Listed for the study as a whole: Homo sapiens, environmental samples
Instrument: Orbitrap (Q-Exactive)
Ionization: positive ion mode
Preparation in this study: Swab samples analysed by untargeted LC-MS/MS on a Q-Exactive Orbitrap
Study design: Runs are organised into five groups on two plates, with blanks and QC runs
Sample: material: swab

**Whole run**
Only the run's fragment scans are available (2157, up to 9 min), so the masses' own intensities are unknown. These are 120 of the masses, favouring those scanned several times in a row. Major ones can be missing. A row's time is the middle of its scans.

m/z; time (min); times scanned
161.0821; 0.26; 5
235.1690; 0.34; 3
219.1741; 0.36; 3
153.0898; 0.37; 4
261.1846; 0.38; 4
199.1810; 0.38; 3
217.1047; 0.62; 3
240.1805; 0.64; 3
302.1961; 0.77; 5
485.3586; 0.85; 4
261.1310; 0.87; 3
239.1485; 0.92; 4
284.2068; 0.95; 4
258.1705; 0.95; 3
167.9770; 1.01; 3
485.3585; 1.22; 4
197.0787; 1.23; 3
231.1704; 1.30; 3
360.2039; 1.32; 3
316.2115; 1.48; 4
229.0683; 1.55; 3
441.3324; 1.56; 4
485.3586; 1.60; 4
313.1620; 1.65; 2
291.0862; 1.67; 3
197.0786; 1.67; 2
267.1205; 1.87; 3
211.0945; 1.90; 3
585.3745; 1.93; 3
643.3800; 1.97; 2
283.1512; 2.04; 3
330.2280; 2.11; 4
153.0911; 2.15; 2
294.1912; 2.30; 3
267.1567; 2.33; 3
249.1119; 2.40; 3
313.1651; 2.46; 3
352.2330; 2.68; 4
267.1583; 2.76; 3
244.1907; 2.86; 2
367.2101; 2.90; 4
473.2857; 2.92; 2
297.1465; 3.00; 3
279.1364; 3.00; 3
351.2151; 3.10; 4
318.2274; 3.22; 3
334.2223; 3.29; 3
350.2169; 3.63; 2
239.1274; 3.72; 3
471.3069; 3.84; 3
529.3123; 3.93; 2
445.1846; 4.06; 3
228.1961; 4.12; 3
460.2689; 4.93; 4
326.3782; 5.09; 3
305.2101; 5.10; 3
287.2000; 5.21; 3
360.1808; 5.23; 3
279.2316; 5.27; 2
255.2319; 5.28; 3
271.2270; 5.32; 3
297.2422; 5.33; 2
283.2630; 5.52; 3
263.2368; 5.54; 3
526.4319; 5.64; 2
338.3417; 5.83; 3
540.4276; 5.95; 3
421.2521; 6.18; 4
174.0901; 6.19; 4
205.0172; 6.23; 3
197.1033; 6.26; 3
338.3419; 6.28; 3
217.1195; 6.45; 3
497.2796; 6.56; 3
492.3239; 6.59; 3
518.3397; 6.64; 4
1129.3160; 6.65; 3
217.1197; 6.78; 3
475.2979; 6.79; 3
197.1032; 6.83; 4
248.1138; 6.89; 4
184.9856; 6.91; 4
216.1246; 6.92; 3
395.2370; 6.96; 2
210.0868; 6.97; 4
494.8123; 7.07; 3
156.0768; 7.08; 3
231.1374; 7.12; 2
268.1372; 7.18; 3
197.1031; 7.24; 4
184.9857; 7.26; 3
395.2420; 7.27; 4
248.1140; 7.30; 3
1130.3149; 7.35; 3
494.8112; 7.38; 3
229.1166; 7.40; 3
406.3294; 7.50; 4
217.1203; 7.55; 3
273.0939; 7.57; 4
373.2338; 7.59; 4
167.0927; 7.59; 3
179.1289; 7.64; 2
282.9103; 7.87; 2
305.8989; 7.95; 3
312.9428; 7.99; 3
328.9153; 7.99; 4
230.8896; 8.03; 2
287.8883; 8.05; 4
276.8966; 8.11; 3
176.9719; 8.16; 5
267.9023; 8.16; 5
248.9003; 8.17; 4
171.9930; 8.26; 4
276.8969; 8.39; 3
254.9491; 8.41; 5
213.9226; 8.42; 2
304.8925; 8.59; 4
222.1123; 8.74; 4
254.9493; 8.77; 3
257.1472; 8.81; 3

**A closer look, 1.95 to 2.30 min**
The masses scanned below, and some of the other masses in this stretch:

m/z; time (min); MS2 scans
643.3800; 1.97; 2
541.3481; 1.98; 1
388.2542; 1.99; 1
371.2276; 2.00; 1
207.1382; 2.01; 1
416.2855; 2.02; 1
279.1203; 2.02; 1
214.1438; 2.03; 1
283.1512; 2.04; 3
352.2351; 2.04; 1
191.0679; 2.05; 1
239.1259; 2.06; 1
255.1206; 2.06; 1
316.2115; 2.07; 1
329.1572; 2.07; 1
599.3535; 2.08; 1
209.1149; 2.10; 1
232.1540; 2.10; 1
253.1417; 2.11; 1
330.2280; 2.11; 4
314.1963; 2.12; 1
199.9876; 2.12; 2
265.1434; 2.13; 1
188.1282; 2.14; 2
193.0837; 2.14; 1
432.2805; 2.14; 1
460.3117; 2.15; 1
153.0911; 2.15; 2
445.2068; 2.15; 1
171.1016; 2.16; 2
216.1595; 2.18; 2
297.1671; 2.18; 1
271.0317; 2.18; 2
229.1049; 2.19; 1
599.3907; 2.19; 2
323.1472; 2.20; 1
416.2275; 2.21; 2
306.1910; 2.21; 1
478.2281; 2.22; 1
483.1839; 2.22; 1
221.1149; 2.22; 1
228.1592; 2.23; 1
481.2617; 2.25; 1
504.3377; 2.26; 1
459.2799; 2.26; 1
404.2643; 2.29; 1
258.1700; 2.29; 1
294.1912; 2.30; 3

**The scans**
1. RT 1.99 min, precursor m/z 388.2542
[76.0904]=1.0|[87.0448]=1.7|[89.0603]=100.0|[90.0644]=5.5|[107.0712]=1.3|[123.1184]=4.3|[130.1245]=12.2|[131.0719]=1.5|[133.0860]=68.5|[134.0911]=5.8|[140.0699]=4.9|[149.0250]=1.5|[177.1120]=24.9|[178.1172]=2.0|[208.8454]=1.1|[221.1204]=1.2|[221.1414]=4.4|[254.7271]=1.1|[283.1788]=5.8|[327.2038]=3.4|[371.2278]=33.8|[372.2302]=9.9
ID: Likely Octaethylene glycol, OCCOCCOCCOCCOCCOCCOCCOCCO (C16H34O9, [M+NH4]+). Class: Organooxygen compounds.
Ranked candidates for C16H34O9 [M+NH4]+: 0.89 Octaethylene glycol, OCCOCCOCCOCCOCCOCCOCCOCCO | 0.11 not listed
Peak formulas, by exact mass: 89.0603 C4H9O2+ (piece *CCOCCO) | 133.0860 C6H13O3+ (piece *CCOCCOCCO) | 177.1120 C8H17O4+ (piece *CCOCCOCCOCCO) | 371.2278 C16H35O9+ loss of NH3

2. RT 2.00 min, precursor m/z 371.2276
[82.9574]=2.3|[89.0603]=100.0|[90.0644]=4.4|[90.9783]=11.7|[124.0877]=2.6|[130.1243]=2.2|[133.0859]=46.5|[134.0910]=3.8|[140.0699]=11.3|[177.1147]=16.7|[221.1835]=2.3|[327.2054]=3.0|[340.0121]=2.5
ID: Elutes with scan 1, and the two masses fit one molecule, C16H34O9, as [M+NH4]+ there and [M+H]+ here. [M+H]+ of C16H34O9; a weak lead is Octaethylene glycol, OCCOCCOCCOCCOCCOCCOCCOCCO or something close to it. This ion alone may not settle the call.
Peak formulas, by exact mass: 89.0603 C4H9O2+ | 133.0859 C6H13O3+

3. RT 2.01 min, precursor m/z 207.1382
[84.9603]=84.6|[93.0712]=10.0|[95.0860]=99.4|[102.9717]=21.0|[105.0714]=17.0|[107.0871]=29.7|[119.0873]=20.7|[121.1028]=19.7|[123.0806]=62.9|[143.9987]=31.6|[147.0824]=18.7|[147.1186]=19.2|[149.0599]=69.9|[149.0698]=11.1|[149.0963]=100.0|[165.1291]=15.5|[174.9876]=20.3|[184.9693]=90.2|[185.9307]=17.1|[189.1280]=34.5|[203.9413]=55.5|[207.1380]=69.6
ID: Composition C13H19O2+; not identified further. This scan alone may not settle the call.

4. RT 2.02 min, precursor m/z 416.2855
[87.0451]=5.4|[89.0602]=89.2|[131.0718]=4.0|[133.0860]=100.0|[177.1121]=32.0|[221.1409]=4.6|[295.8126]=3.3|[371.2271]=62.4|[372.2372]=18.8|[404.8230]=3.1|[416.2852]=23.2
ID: Likely formula C18H38O9 ([M+NH4]+, ion C18H42NO9+). Class: Organooxygen compounds.
Ranked candidates for C18H38O9 [M+NH4]+: 0.41 3,6,9,12,15,18,21,24-octaoxahexacosan-1-ol, CCOCCOCCOCCOCCOCCOCCOCCOCCO | 0.59 not listed
Peak formulas, by exact mass: 87.0451 C4H7O2+ | 89.0602 C4H9O2+ | 133.0860 C6H13O3+ | 177.1121 C8H17O4+ | 416.2852 precursor

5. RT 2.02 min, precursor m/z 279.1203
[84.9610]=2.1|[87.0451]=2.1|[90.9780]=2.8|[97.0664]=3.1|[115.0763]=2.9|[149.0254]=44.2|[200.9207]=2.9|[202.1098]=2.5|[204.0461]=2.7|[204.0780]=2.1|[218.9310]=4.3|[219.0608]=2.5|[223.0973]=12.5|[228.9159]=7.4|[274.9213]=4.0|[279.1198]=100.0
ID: Best ion formula, uncertain: C13H20NaO5+. This ion alone may not settle the call.

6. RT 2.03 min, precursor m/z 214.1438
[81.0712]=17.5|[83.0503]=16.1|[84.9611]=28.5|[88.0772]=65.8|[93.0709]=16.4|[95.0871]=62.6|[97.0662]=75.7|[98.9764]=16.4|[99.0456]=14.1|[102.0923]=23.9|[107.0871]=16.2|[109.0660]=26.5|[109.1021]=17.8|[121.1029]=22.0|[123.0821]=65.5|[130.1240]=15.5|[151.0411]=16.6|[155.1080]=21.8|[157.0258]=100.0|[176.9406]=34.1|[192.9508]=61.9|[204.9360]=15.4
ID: Best ion formula, uncertain: C11H20NO3+.

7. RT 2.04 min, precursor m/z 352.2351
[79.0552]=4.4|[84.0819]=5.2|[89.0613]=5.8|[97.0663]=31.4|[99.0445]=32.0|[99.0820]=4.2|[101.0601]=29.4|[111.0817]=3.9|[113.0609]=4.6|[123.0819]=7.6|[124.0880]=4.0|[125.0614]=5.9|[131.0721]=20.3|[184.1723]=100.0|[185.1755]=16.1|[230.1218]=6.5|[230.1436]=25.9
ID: By mass alone: 101.0601 C5H9O2+, 99.0445 C5H7O2+.

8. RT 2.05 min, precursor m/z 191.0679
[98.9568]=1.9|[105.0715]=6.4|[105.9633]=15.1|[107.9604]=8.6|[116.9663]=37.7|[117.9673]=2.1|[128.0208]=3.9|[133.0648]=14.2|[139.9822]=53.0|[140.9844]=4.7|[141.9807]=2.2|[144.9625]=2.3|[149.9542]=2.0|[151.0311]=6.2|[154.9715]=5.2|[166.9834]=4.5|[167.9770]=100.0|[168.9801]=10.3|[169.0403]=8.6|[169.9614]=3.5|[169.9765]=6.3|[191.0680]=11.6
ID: Composition C9H12NaO3+; not identified further. This ion alone may not settle the call. Some main peaks are unassigned, so the spectrum may be mixed.

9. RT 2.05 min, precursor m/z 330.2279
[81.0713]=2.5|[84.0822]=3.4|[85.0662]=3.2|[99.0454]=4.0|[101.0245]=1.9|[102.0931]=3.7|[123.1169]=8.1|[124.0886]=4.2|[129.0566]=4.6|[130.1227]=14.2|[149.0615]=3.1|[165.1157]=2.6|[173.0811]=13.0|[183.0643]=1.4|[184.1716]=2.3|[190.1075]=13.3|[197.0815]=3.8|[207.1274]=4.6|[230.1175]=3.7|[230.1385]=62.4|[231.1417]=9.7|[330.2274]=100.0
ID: Likely formula C17H31NO5 ([M+H]+, ion C17H32NO5+).
Ranked candidates for C17H31NO5 [M+H]+: 0.15 CCOC(=O)CCC(=O)OCCN1C(C)(C)CC(O)CC1(C)C (in silico) | 0.09 CCOC(=O)CCC(=O)OC(C)N1C(C)(C)CC(O)CC1(C)C | 0.76 not listed
Peak formulas, by exact mass: 123.1169 C9H15+ | 130.1227 C7H16NO+ | 173.0811 C8H13O4+ loss of C9H19NO | 190.1075 C8H16NO4+ loss of C9H16O | 230.1385 C11H20NO4+ loss of C6H12O | 330.2274 precursor

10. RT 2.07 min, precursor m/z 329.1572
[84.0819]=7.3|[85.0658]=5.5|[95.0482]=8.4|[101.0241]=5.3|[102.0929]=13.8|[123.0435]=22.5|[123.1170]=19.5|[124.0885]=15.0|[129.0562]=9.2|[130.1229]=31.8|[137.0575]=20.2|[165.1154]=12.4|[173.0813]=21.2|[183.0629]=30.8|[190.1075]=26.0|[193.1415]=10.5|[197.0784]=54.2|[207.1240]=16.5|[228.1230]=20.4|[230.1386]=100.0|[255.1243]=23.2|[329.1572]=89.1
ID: By mass alone: 173.0813 C8H13O4+, 130.1229 C7H16NO+, 123.1170 C9H15+, 101.0241 C4H5O3+.

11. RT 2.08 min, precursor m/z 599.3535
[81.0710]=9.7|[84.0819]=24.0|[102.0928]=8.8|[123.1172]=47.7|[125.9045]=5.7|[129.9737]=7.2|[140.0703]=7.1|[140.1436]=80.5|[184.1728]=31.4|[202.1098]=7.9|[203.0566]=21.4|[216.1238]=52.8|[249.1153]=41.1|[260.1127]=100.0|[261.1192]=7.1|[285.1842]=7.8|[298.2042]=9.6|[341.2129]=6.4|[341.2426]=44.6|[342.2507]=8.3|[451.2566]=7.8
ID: By mass alone: 140.1436 C9H18N+, 123.1172 C9H15+.

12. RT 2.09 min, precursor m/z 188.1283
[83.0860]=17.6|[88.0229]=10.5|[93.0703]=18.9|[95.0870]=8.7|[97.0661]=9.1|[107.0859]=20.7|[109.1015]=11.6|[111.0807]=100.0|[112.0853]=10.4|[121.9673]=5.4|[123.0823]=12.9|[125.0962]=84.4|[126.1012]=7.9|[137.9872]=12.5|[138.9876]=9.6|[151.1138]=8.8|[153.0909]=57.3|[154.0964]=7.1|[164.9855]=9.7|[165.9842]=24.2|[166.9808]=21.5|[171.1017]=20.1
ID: Likely formula C9H14O3 ([M+NH4]+, ion C9H18NO3+). Class: Lactones.
Ranked candidates for C9H14O3 [M+NH4]+: 0.06 5-acetyl-4,4,5-trimethyloxolan-2-one, CC(=O)C1(C)OC(=O)CC1(C)C | 0.04 7-acetyl-7-methyloxepan-2-one, CC(=O)C1(C)CCCCC(=O)O1 | 0.90 not listed
Peak formulas, by exact mass: 83.0860 C6H11+ loss of C3H7NO3 | 93.0703 C7H9+ | 107.0859 C8H11+ | 109.1015 C8H13+ loss of CH5NO3 | 111.0807 C7H11O+ loss of C2H7NO2 | 125.0962 C8H13O+ loss of CH5NO2 | 153.0909 C9H13O2+ loss of H2O + NH3 | 171.1017 C9H15O3+ loss of NH3

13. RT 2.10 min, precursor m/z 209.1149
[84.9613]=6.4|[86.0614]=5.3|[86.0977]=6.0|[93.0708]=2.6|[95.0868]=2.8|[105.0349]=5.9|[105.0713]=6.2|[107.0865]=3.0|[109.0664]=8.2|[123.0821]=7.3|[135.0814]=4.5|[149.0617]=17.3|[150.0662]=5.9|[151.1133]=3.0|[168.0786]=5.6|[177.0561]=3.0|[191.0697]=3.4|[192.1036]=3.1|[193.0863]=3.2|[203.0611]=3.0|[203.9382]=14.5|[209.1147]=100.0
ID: Unknown.

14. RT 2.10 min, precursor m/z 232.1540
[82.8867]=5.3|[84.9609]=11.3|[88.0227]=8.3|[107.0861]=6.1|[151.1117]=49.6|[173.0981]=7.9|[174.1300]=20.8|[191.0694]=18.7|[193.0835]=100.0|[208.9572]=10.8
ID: Best ion formula, uncertain: C11H22NO4+. Some main peaks are unassigned, so the spectrum may be mixed.

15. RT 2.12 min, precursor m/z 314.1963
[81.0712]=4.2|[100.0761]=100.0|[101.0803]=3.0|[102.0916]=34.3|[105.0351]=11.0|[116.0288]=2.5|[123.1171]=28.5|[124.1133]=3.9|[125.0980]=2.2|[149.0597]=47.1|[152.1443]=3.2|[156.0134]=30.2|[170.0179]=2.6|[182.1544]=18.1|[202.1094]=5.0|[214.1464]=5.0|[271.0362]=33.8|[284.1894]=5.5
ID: Best ion formula, uncertain: C16H28NO5+.
Peak formulas, by exact mass: 100.0761 C5H10NO+ | 102.0916 C5H12NO+ | 123.1171 C9H15+ loss of C7H13NO5 | 149.0597 C9H9O2+ | 182.1544 C11H20NO+ loss of C5H8O4

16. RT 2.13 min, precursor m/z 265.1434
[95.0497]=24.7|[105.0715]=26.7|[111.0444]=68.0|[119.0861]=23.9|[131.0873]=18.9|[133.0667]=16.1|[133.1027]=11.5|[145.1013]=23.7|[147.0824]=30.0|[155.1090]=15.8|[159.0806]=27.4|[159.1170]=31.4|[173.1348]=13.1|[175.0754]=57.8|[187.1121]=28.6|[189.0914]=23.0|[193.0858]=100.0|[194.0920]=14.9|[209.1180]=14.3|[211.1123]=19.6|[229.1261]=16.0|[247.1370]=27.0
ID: Neutral losses: 3 H2O to 211.1123, C5H8O4 to 133.1027, C6H10O4 to 119.0861. Tentative formulas, best first: C15H21O4+, score 0.53. Assuming C15H21O4+: peaks explained: 211.1123 C15H15O+, 209.1180 C12H17O3+, 193.0858 C11H13O3+, 189.0914 C12H13O2+, 187.1121 C13H15O+, 175.0754 C11H11O2+, 159.1170 C12H15+, 159.0806 C11H11O+, 145.1013 C11H13+, 119.0861 C9H11+, 111.0444 C6H7O2+, 95.0497 C6H7O+. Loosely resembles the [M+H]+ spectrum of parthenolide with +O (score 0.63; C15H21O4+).

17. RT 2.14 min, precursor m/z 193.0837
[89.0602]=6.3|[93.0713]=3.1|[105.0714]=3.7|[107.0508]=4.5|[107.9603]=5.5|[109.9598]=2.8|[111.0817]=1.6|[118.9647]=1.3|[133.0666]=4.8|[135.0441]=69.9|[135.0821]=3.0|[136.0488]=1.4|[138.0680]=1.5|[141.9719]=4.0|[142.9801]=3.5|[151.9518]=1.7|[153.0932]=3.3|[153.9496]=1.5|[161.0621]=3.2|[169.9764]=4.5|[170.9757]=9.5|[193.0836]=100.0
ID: Elutes with scan 12, and the two masses fit one molecule, C9H14O3, as [M+NH4]+ there and [M+Na]+ here. So this ion is probably C9H14NaO3+.

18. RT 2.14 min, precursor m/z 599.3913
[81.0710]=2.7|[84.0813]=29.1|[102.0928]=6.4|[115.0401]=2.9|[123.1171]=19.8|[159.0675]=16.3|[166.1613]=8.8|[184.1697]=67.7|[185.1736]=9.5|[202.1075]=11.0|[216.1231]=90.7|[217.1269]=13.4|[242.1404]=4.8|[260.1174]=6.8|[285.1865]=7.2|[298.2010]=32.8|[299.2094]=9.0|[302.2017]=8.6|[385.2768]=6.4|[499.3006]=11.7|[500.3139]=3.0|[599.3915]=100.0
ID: Best ion formula, uncertain: C31H55N2O9+.
Peak formulas, by exact mass: 84.0813 C5H10N+ | 123.1171 C9H15+ | 159.0675 C10H9NO+• | 184.1697 C11H22NO+ | 202.1075 C9H16NO4+ | 216.1231 C10H18NO4+ | 285.1865 C19H25O2+ | 298.2010 C16H28NO4+ | 599.3915 precursor

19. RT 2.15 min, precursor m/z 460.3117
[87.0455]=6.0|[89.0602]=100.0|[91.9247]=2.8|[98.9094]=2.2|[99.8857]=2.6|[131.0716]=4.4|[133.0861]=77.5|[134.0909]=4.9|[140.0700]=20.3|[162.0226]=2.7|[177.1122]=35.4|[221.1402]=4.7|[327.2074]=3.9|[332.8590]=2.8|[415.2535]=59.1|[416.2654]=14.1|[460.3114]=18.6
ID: Best ion formula, uncertain: C20H46NO10+. Class: Organooxygen compounds.
Peak formulas, by exact mass: 89.0602 C4H9O2+ | 131.0716 C6H11O3+ | 133.0861 C6H13O3+ | 177.1122 C8H17O4+ | 415.2535 C18H39O10+ loss of C2H7N | 460.3114 precursor

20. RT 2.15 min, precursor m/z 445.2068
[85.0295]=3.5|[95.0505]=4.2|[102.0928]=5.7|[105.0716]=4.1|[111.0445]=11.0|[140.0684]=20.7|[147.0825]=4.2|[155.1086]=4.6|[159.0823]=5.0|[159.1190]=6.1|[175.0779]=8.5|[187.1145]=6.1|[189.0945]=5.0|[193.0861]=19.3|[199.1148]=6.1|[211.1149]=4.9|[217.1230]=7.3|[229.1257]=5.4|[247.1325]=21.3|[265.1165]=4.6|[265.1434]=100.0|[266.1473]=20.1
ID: [M+H]+ of C21H32O10; probably dihydrophaseic acid 4-O-glucoside, CC(C=CC1(O)C2(C)COC1(C)CC(OC1OC(CO)C(O)C(O)C1O)C2)=CC(=O)O or a near isomer. This scan alone may not settle the call.
Peak formulas, by exact mass: 111.0445 C6H7O2+ | 193.0861 C11H13O3+ | 217.1230 C14H17O2+ | 247.1325 C15H19O3+ loss of C6H14O7 | 265.1434 C15H21O4+ loss of C6H12O6

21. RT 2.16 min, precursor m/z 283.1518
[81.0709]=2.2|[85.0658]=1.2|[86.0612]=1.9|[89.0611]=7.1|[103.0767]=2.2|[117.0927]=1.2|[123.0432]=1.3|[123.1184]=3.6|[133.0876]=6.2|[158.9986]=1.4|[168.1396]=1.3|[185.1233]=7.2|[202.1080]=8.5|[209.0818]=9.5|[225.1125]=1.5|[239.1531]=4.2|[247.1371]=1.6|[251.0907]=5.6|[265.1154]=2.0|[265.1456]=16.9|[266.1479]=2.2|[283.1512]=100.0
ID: Best ion formula, uncertain: C13H24NaO5+. This scan alone may not settle the call.

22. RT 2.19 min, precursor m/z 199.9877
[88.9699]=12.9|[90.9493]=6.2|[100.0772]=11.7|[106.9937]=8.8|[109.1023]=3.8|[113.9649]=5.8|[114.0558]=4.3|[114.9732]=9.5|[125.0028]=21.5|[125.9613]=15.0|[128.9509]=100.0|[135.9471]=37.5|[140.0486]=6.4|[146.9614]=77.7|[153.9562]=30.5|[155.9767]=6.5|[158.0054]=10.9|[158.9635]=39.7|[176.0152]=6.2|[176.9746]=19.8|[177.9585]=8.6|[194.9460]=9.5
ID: Reads as inorganic or metal-containing ion.

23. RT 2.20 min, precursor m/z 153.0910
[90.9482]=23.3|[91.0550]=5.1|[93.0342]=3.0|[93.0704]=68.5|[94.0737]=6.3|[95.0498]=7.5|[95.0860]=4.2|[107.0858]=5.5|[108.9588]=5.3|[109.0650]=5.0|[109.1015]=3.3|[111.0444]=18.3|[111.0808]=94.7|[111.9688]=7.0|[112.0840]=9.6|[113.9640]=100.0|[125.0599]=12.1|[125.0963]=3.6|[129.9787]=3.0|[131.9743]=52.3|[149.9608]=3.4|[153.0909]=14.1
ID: Appears at about the same time as scan 12, and together they fit one molecule, C9H14O3, as [M+NH4]+ there and [M+H-H2O]+ here. So this ion is probably C9H13O2+.
Peak formulas, by exact mass: 91.0550 C7H7+ loss of C2H6O2 | 93.0704 C7H9+ loss of C2H4O2 | 95.0498 C6H7O+ loss of C3H6O | 95.0860 C7H11+ loss of C2H2O2 | 107.0858 C8H11+ loss of CH2O2 | 109.0650 C7H9O+ loss of C2H4O | 111.0444 C6H7O2+ loss of C3H6 | 111.0808 C7H11O+ loss of C2H2O | 125.0599 C7H9O2+ loss of C2H4 | 153.0909 precursor

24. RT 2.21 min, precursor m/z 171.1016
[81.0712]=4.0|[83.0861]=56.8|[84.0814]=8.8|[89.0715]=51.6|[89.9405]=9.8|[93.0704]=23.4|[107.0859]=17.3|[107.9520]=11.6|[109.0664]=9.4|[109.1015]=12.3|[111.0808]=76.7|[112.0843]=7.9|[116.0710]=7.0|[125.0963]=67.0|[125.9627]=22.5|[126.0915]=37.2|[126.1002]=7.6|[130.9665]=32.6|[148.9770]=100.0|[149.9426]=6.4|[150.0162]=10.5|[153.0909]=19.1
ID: Comes out with scan 12, and together they fit one molecule, C9H14O3, as [M+NH4]+ there and [M+H]+ here. So this ion is probably C9H15O3+.
Peak formulas, by exact mass: 83.0861 C6H11+ loss of C3H4O3 | 93.0704 C7H9+ loss of C2H6O3 | 107.0859 C8H11+ loss of CH2O2 + H2O | 109.1015 C8H13+ loss of CH2O3 | 111.0808 C7H11O+ loss of C2H4O2 | 125.0963 C8H13O+ loss of CH2O2 | 153.0909 C9H13O2+ loss of H2O

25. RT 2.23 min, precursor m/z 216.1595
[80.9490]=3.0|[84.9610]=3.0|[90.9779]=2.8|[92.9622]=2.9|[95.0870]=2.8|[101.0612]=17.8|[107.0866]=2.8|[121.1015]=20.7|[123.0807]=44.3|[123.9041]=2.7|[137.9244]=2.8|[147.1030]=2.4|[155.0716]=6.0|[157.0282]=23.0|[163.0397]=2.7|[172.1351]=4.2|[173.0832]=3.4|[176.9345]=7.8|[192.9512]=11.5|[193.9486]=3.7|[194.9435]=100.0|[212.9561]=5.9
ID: Likely formula C11H18O3 ([M+NH4]+, ion C11H22NO3+). Some main peaks are unassigned, so the spectrum may be mixed.

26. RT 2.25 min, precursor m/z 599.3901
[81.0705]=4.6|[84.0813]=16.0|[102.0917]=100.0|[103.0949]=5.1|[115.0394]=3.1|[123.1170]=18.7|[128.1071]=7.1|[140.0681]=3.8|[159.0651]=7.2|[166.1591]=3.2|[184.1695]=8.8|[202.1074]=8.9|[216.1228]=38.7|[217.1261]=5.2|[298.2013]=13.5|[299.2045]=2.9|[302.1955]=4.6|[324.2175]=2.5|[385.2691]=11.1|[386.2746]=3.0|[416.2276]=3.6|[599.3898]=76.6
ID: By mass alone: 128.1071 C7H14NO+, 123.1170 C9H15+, 102.0917 C5H12NO+, 84.0813 C5H10N+.

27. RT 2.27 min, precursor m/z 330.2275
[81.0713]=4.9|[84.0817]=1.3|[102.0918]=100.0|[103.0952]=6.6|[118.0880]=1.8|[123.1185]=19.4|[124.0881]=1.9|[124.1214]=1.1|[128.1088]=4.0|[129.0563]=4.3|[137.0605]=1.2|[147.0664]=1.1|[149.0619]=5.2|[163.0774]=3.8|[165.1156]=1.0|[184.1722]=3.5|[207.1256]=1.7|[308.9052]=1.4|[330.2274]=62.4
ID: Likely formula C17H31NO5 ([M+H]+, ion C17H32NO5+). This scan alone may not settle the call.
Ranked candidates for C17H31NO5 [M+H]+: 0.14 CCOC(=O)CCC(=O)OC1CC(C)(C)N(CCO)C(C)(C)C1 (in silico) | 0.86 not listed
Peak formulas, by exact mass: 102.0918 C5H12NO+ | 330.2274 precursor

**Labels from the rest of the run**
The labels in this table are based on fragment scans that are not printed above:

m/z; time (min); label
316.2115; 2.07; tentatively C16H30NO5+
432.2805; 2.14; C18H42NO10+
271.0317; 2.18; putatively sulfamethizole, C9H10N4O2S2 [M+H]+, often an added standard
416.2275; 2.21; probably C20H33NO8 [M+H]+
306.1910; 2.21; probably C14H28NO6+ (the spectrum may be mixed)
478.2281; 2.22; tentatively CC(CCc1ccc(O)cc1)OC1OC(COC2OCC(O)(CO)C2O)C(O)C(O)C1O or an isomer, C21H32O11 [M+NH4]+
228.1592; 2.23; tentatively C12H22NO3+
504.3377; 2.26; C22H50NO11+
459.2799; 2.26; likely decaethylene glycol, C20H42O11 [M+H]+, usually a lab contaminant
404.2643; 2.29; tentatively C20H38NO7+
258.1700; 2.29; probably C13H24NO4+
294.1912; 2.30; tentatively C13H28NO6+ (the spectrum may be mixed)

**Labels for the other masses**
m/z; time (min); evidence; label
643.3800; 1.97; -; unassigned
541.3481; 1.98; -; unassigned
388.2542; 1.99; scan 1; likely Octaethylene glycol, C16H34O9 [M+NH4]+, usually a lab contaminant
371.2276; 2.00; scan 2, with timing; probably [M+H]+ of the molecule that gives 388.2542 (likely Octaethylene glycol), usually a lab contaminant
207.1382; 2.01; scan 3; probably C13H19O2+
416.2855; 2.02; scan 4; probably C18H38O9 [M+NH4]+
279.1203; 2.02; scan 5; tentatively C13H20NaO5+
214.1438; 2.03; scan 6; tentatively C11H20NO3+
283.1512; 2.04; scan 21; tentatively C13H24NaO5+
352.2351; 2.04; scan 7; unassigned
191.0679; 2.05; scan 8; probably C9H12NaO3+ (the spectrum may be mixed)
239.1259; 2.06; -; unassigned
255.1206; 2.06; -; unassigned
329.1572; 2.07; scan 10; unassigned
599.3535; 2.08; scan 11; unassigned
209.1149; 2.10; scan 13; unassigned
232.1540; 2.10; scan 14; tentatively C11H22NO4+ (the spectrum may be mixed)
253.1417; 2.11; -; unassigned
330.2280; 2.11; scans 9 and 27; probably C17H31NO5 [M+H]+
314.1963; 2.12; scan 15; tentatively C16H28NO5+
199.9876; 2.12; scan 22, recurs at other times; probably an inorganic or metal-containing ion (perhaps background, or a peak's tail)
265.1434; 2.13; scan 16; unassigned
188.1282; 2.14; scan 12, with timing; probably [M+NH4]+ of the molecule that gives 171.1016 (C9H14O3)
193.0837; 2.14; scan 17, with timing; probably [M+Na]+ of the molecule that gives 171.1016 (C9H14O3)
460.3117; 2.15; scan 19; tentatively C20H46NO10+
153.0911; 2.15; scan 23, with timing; probably [M+H-H2O]+ of the molecule that gives 171.1016 (C9H14O3)
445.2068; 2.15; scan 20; likely dihydrophaseic acid 4-O-glucoside or an isomer, C21H32O10 [M+H]+
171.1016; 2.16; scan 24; probably C9H14O3 [M+H]+
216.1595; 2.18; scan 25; probably C11H18O3 [M+NH4]+ (the spectrum may be mixed)
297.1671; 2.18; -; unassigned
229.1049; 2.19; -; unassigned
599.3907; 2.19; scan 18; tentatively C31H55N2O9+
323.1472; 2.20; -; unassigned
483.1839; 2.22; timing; probably [M+Na]+ of the molecule that gives 478.2281 (C21H32O11)
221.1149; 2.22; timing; probably [M+Na]+ of the molecule that gives 216.1595 (C11H18O3)
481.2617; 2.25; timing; probably [M+Na]+ of the molecule that gives 459.2799 (likely decaethylene glycol), usually a lab contaminant

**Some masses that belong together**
- At 1.99 min, 2 masses probably come from one molecule, likely Octaethylene glycol (C16H34O9), usually a lab contaminant: 388.2542 [M+NH4]+ and 371.2276 [M+H]+.
- At 2.16 min, 4 masses probably come from one molecule, C9H14O3: 171.1016 [M+H]+, 193.0837 [M+Na]+, 188.1282 [M+NH4]+ and 153.0911 [M+H-H2O]+.
- At 2.18 min, 2 masses probably come from one molecule, C11H18O3: 216.1595 [M+NH4]+ and 221.1149 [M+Na]+.
- At 2.22 min, 2 masses probably come from one molecule, tentatively CC(CCc1ccc(O)cc1)OC1OC(COC2OCC(O)(CO)C2O)C(O)C(O)C1O or an isomer (C21H32O11): 478.2281 [M+NH4]+ and 483.1839 [M+Na]+.
- At 2.26 min, 2 masses probably come from one molecule, likely decaethylene glycol (C20H42O11), usually a lab contaminant: 459.2799 [M+H]+ and 481.2617 [M+Na]+.